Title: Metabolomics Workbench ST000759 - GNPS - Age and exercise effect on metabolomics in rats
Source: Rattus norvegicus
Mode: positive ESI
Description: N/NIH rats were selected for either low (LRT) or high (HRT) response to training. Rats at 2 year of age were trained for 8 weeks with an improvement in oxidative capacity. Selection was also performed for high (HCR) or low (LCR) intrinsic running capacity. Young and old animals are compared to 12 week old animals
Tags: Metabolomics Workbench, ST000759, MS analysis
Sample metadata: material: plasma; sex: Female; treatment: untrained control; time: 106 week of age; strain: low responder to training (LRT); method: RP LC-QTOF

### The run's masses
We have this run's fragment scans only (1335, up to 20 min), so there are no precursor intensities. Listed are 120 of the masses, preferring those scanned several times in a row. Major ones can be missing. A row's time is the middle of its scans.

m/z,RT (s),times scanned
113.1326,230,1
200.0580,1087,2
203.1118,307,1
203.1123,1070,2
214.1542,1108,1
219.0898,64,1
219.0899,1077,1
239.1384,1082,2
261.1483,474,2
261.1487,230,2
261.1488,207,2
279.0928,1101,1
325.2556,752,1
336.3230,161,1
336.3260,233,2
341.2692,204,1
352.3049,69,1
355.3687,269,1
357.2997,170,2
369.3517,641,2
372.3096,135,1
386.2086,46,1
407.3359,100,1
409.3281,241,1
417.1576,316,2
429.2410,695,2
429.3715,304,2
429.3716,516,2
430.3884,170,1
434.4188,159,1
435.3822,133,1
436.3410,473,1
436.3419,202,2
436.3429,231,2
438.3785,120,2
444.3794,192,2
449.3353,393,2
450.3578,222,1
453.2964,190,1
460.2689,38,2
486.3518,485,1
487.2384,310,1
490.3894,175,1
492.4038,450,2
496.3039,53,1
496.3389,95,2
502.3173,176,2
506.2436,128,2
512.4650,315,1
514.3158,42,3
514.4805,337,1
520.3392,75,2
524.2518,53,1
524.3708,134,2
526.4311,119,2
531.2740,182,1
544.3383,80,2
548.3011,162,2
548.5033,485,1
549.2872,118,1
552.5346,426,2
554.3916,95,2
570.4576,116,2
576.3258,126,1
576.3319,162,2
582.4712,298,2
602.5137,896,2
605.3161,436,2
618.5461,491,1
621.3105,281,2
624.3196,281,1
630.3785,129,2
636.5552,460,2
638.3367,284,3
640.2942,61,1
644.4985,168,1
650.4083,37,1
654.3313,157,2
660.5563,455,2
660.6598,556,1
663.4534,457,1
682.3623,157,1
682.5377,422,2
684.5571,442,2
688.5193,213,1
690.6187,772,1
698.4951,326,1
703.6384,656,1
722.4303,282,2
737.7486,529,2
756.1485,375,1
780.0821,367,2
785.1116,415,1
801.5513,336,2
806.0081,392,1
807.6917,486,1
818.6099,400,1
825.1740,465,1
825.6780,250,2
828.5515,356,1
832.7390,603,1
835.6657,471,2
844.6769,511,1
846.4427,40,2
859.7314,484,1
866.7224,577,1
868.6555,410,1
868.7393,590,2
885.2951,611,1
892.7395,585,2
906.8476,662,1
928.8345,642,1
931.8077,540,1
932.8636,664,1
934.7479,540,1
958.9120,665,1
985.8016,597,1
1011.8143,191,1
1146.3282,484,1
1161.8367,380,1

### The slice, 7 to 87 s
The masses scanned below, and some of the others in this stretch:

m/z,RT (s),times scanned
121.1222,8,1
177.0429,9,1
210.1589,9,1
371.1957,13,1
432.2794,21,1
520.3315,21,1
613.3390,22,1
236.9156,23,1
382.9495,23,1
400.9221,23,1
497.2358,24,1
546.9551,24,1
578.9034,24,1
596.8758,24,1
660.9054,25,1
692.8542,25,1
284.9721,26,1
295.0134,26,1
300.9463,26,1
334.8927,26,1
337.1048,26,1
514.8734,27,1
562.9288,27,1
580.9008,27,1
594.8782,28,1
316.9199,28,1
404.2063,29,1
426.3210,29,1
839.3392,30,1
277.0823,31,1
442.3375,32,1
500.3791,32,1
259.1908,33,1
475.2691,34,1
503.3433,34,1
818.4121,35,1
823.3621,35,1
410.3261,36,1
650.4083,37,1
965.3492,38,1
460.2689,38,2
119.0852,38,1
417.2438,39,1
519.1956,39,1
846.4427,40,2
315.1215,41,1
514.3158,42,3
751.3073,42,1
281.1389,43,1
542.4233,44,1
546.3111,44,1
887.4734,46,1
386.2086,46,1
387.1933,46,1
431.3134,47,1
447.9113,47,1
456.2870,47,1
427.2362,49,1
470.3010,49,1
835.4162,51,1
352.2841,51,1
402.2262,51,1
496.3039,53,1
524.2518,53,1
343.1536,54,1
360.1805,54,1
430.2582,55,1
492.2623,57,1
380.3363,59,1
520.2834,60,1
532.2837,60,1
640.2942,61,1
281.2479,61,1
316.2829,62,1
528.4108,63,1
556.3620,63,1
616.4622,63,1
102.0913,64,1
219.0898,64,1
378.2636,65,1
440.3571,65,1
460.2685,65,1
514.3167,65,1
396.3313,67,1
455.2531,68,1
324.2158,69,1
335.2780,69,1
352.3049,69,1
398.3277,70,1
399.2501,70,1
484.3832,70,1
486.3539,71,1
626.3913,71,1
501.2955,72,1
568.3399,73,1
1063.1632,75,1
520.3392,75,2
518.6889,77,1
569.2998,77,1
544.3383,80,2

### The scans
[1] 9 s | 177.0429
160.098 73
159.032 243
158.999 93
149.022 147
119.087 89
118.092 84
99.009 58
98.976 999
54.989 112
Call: Reads as metal adduct ion. Estimated probability 0.84.

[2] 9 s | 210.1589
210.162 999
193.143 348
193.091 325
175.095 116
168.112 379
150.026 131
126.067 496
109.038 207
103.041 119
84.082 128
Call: Ion formula probably C11H20N3O+. This spectrum alone may not be enough to confirm it.

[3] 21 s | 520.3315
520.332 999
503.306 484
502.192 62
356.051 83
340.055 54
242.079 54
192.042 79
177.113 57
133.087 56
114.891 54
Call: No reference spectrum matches. No formula scored well. Neutral losses: NH3 to 503.306. Low-mass fragments fit 133.087 C6H13O3+.

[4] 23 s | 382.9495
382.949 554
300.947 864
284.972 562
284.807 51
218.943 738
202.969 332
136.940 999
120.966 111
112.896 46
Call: Reads as inorganic or metal-containing ion. Estimated probability 0.80.

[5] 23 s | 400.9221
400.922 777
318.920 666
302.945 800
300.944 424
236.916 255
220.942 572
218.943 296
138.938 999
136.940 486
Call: Reads as inorganic or metal-containing ion. Estimated probability 0.80.

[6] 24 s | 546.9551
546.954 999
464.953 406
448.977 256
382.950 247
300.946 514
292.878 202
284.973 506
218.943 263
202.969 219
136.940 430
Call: Reads as inorganic or metal-containing ion. Estimated probability 0.80.

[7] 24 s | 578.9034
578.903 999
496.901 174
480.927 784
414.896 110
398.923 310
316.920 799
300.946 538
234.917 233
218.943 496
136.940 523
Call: Reads as inorganic or metal-containing ion. Estimated probability 0.80.

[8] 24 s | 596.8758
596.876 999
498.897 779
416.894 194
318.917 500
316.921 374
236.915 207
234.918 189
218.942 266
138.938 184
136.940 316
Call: Reads as inorganic or metal-containing ion. Estimated probability 0.80.

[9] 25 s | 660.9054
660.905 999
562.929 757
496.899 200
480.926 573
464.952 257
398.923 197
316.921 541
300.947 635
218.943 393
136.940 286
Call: Reads as inorganic or metal-containing ion. Estimated probability 0.80.

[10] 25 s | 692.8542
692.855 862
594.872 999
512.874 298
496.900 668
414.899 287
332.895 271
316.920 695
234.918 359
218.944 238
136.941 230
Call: Reads as inorganic or metal-containing ion. Estimated probability 0.80.

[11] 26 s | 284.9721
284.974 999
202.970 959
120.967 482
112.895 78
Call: Reads as inorganic or metal-containing ion. Estimated probability 0.80.

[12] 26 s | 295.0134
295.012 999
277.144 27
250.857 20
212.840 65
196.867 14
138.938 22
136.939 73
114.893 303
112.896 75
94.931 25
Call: Reads as inorganic or metal-containing ion. Estimated probability 0.80.

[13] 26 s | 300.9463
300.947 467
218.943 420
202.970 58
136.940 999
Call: Reads as inorganic or metal-containing ion. Estimated probability 0.80.

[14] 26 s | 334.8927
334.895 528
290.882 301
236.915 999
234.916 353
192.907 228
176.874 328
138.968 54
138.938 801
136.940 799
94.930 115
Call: Reads as inorganic or metal-containing ion. Estimated probability 0.80.

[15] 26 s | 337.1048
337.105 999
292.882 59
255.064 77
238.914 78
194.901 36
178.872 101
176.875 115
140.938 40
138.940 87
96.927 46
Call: Ion formula probably C18H18NaO5+. This ion alone may not settle the call.

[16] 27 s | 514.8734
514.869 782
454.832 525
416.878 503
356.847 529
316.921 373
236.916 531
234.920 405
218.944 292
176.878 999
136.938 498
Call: Reads as inorganic or metal-containing ion. Estimated probability 0.80.

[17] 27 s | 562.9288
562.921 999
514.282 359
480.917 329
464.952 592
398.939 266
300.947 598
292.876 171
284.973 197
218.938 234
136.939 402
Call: Reads as inorganic or metal-containing ion. Estimated probability 0.65.

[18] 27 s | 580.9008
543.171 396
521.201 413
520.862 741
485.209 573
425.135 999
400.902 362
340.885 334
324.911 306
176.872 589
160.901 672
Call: Reads as inorganic or metal-containing ion. Estimated probability 0.65.

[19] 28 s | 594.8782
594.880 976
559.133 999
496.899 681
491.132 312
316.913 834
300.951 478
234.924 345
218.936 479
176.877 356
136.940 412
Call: Reads as inorganic or metal-containing ion. Estimated probability 0.65.

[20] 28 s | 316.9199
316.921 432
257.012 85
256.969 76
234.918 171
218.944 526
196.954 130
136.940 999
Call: Likely salt cluster ion: C4H9O8PNaK2+. Estimated probability 0.97.

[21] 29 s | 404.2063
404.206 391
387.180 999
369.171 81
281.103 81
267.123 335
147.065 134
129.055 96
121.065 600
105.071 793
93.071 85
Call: Ion C22H30NO6+, likely [M+NH4]+ of C22H26O6; structure open. Estimated probability 0.99.
Possible structures for C22H26O6 [M+NH4]+ (probability): Cc1ccc(C2OC3COC(c4ccc(C)cc4)OC3C(C(O)CO)O2)cc1 0.47 | Cc1cccc(C2OC3COC(c4cccc(C)c4)OC3C(C(O)CO)O2)c1 0.06 | Cc1ccccc1C1OC2COC(c3ccccc3C)OC2C(C(O)CO)O1 0.05 | Cc1ccc(C2OCC(C3OC(c4ccc(C)cc4)OC3C(O)CO)O2)cc1 0.04 | other 0.38
Peak formulas, by exact mass: 93.071: C7H9+ | 105.071: C8H9+ | 121.065: C8H9O+ | 129.055: C6H9O3+ | 147.065: C6H11O4+ | 267.123: C14H19O5+ | 281.103: C14H17O6+ | 369.171: C22H25O5+ (loss of H2O + NH3) | 387.180: C22H27O6+ (loss of NH3) | 404.206: precursor

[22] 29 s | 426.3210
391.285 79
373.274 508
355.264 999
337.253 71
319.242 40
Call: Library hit: cholic acid; C24H40O5; [M+NH4]+; CC(CCC(=O)O)C1CCC2C3C(O)CC4CC(O)CCC4(C)C3CC(O)C12C.
Peak formulas, by exact mass: 337.253: C24H33O+ | 355.264: C24H35O2+ | 373.274: C24H37O3+ (loss of 2 H2O + NH3) | 391.285: C24H39O4+ (loss of H2O + NH3)

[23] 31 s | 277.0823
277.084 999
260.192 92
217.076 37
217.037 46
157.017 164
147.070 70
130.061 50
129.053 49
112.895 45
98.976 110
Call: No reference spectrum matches. No formula scored well.

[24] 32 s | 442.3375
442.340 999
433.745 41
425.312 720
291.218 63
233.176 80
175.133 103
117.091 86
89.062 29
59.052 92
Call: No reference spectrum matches. No formula scored well. Neutral losses: NH3 to 425.312.

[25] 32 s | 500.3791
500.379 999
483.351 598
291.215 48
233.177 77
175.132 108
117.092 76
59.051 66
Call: Composition C24H54NO9+; not identified further. This scan alone may not settle the call.

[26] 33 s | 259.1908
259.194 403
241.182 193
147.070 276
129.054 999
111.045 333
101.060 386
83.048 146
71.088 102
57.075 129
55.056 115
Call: Ion C14H27O4+, likely [M+H]+ of C14H26O4; structure open. This scan alone may not settle the call. Estimated probability 0.89.
Possible structures for C14H26O4 [M+H]+ (probability): Diisobutyl adipate, CC(C)COC(=O)CCCCC(=O)OCC(C)C 0.15 | dibutyladipate, CCCCOC(=O)CCCCC(=O)OCCCC 0.13 | other 0.72
Peak formulas, by exact mass: 83.048: C5H7O+ | 101.060: C5H9O2+ | 111.045: C6H7O2+ | 129.054: C6H9O3+

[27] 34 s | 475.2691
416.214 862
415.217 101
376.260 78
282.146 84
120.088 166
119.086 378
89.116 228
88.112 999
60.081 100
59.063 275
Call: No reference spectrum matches. No formula scored well. Low-mass fragments fit 119.086 C9H11+, 88.112 C5H14N+, 60.081 C3H10N+.

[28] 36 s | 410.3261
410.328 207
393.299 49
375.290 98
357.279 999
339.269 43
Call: ChenoDeoxyCholic acid, CC(CCC(=O)O)C1CCC2C3C(O)CC4CC(O)CCC4(C)C3CCC12C or a close isomer (C24H40O4, [M+NH4]+). Estimated probability 0.95. Likely class: Steroids and steroid derivatives.
Peak formulas, by exact mass: 339.269: C24H35O+ | 357.279: C24H37O2+ (loss of 2 H2O + NH3) | 375.290: C24H39O3+ (loss of H2O + NH3) | 410.328: precursor

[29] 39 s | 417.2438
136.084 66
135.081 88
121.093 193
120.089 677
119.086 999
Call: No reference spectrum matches. No formula scored well. Low-mass fragments fit 135.081 C9H11O+, 119.086 C9H11+.

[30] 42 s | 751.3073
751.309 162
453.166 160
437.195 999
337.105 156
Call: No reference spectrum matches. Candidate ion formulas, none certain: C39H47N2O13+, score 0.09.

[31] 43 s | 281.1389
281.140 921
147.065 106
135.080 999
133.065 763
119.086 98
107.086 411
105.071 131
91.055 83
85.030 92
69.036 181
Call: Composition C15H21O5+; not identified further. Estimated probability 0.99.
Peak formulas, by exact mass: 91.055: C7H7+ | 105.071: C8H9+ | 107.086: C8H11+ | 119.086: C9H11+ | 133.065: C9H9O+ | 135.080: C9H11O+ | 147.065: C6H11O4+ | 281.140: precursor

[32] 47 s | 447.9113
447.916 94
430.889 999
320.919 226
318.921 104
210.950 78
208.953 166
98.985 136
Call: Reads as inorganic or metal-containing ion. Estimated probability 0.80.

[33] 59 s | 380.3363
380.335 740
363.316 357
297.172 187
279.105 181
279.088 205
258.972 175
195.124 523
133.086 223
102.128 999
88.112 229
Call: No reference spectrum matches. No formula scored well. Low-mass fragments fit 102.128 C6H16N+, 88.112 C5H14N+.

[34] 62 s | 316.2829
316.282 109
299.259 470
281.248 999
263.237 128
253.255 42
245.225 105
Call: Ion C18H38NO3+, likely [M+NH4]+ of C18H34O3; structure open. Estimated probability 0.98. Likely class: Fatty Acyls.
Possible structures for C18H34O3 [M+NH4]+ (probability): 10-Oxooctadecanoic acid, CCCCCCCCC(=O)CCCCCCCCC(=O)O 0.19 | FA 18:1+1O, CCCCCCCCC1OC1CCCCCCCC(=O)O 0.13 | 9-Oxooctadecanoic acid, CCCCCCCCCC(=O)CCCCCCCC(=O)O 0.10 | 8-oxo-octadecanoic acid, CCCCCCCCCCC(=O)CCCCCCC(=O)O 0.03 | 12-Oxooctadecanoic acid, CCCCCCC(=O)CCCCCCCCCCC(=O)O 0.03 | other 0.52
Peak formulas, by exact mass: 263.237: C18H31O+ (loss of 2 H2O + NH3) | 281.248: C18H33O2+ (loss of H2O + NH3) | 299.259: C18H35O3+ (loss of NH3) | 316.282: precursor

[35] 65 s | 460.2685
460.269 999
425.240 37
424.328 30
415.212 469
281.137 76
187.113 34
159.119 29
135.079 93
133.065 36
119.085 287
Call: Ion formula probably C26H38NO6+. This scan alone may not settle the call. Estimated probability 0.72.
Peak formulas, by exact mass: 119.085: C9H11+ | 133.065: C9H9O+ | 187.113: C13H15O+ | 415.212: C24H31O6+ (loss of C2H7N) | 460.269: precursor

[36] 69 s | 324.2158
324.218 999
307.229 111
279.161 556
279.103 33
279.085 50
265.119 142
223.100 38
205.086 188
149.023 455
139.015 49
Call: Ion formula probably C18H30NO4+. This scan alone may not settle the call.

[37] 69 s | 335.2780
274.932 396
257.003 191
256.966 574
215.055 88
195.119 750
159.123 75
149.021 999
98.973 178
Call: Ion formula probably C18H39O5+. This ion alone may not settle the call.

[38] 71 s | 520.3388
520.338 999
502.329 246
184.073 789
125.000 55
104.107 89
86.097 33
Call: lysophosphatidylcholine; LPC 18:2; C26H50NO7P; [M+H]+.
Peak formulas, by exact mass: 86.097: C5H12N+ | 104.107: C5H14NO+ | 125.000: C2H6O4P+ | 502.329: C26H49NO6P+ (loss of H2O) | 520.338: precursor

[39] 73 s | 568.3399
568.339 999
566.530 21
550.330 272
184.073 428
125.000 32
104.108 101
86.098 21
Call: [M+H]+ of LPC 22:6, C30H50NO7P (rule-based lipid annotation).
Peak formulas, by exact mass: 104.108: C5H14NO+ | 125.000: C2H6O4P+ | 184.073: C5H15NO4P+ | 550.330: C30H49NO6P+ (loss of H2O) | 568.339: precursor

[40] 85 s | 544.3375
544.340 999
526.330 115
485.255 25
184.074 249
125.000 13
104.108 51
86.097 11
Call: LPC 20:4, C28H50NO7P, [M+H]+; lysophosphatidylcholine by its class-specific fragments.
Peak formulas, by exact mass: 86.097: C5H12N+ | 104.108: C5H14NO+ | 125.000: C2H6O4P+ | 184.074: C5H15NO4P+ | 526.330: C28H49NO6P+ (loss of H2O) | 544.340: precursor

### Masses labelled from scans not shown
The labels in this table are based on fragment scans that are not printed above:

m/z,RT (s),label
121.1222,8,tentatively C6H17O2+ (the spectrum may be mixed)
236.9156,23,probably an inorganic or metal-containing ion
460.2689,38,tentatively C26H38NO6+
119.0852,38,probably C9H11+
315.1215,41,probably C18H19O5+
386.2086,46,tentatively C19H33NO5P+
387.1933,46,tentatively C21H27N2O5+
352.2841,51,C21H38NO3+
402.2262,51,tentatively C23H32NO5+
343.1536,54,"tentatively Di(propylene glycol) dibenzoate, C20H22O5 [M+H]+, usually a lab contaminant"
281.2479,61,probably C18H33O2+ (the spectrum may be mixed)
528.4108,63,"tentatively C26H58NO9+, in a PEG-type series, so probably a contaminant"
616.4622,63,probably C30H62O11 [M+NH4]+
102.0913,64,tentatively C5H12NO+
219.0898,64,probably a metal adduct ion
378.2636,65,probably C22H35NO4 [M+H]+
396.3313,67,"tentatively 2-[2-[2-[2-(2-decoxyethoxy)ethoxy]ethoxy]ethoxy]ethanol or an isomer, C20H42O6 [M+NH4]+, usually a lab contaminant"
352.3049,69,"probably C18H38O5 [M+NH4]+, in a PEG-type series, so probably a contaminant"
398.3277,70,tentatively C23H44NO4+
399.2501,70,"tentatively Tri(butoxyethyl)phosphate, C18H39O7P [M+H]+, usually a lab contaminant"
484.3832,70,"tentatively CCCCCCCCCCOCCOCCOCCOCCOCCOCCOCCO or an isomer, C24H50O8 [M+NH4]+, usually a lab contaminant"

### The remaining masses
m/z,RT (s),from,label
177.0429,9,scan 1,probably a metal adduct ion
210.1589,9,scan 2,tentatively C11H20N3O+
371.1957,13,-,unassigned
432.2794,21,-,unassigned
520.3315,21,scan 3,unassigned
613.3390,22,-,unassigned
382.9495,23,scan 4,probably an inorganic or metal-containing ion
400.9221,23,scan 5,probably an inorganic or metal-containing ion
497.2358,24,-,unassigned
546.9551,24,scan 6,probably an inorganic or metal-containing ion
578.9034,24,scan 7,probably an inorganic or metal-containing ion
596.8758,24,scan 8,probably an inorganic or metal-containing ion
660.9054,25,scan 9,probably an inorganic or metal-containing ion
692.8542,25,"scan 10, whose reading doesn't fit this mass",unassigned
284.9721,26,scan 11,probably an inorganic or metal-containing ion
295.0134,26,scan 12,probably an inorganic or metal-containing ion
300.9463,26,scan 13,probably an inorganic or metal-containing ion
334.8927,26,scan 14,probably an inorganic or metal-containing ion
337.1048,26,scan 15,tentatively C18H18NaO5+
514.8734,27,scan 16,probably an inorganic or metal-containing ion
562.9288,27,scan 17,probably an inorganic or metal-containing ion
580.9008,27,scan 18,probably an inorganic or metal-containing ion
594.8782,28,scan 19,probably an inorganic or metal-containing ion
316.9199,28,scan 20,probably a salt cluster ion
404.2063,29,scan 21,probably C22H26O6 [M+NH4]+
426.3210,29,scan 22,"putatively cholic acid, C24H40O5 [M+NH4]+"
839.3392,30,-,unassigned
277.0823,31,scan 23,unassigned
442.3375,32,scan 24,unassigned
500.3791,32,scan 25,probably C24H54NO9+
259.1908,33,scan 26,probably C14H26O4 [M+H]+
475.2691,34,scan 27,unassigned
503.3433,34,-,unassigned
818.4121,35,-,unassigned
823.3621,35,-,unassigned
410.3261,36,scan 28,"ChenoDeoxyCholic acid or an isomer, C24H40O4 [M+NH4]+"
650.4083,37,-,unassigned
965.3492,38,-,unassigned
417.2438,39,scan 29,unassigned
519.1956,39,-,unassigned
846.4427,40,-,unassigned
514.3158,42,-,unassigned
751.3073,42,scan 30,unassigned
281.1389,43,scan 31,C15H21O5+
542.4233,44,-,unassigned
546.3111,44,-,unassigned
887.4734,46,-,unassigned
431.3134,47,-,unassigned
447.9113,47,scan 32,probably an inorganic or metal-containing ion
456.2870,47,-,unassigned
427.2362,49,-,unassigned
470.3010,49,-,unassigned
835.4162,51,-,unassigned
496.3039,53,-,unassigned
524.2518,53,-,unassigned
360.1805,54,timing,"probably [M+NH4]+ of the molecule that gives 343.1536 (tentatively Di(propylene glycol) dibenzoate), usually a lab contaminant"
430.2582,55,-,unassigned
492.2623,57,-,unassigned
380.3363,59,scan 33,unassigned
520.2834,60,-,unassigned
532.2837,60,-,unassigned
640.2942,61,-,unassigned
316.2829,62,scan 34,probably C18H34O3 [M+NH4]+
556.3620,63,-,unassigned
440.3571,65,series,"probably a PEG-type polymer or detergent, one of a series 44.026 Da apart in neutral mass"
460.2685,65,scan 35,tentatively C26H38NO6+
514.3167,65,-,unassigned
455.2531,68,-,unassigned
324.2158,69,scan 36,tentatively C18H30NO4+
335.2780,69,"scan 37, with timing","probably [M+H]+ of the molecule that gives 352.3049 (C18H38O5), in a PEG-type series, so probably a contaminant"
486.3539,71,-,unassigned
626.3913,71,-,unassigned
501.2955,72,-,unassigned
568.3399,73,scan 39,"LPC 22:6, C30H50NO7P [M+H]+"
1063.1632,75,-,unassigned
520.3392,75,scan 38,"LPC 18:2, C26H50NO7P [M+H]+"
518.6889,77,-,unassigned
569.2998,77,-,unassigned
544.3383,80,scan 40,"LPC 20:4, C28H50NO7P [M+H]+"

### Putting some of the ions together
- At 54 s, 2 masses probably come from one molecule, tentatively Di(propylene glycol) dibenzoate (C20H22O5), usually a lab contaminant: 343.1536 [M+H]+ and 360.1805 [M+NH4]+.
- At 69 s, 2 masses probably come from one molecule, C18H38O5, in a PEG-type series, so probably a contaminant: 352.3049 [M+NH4]+ and 335.2780 [M+H]+.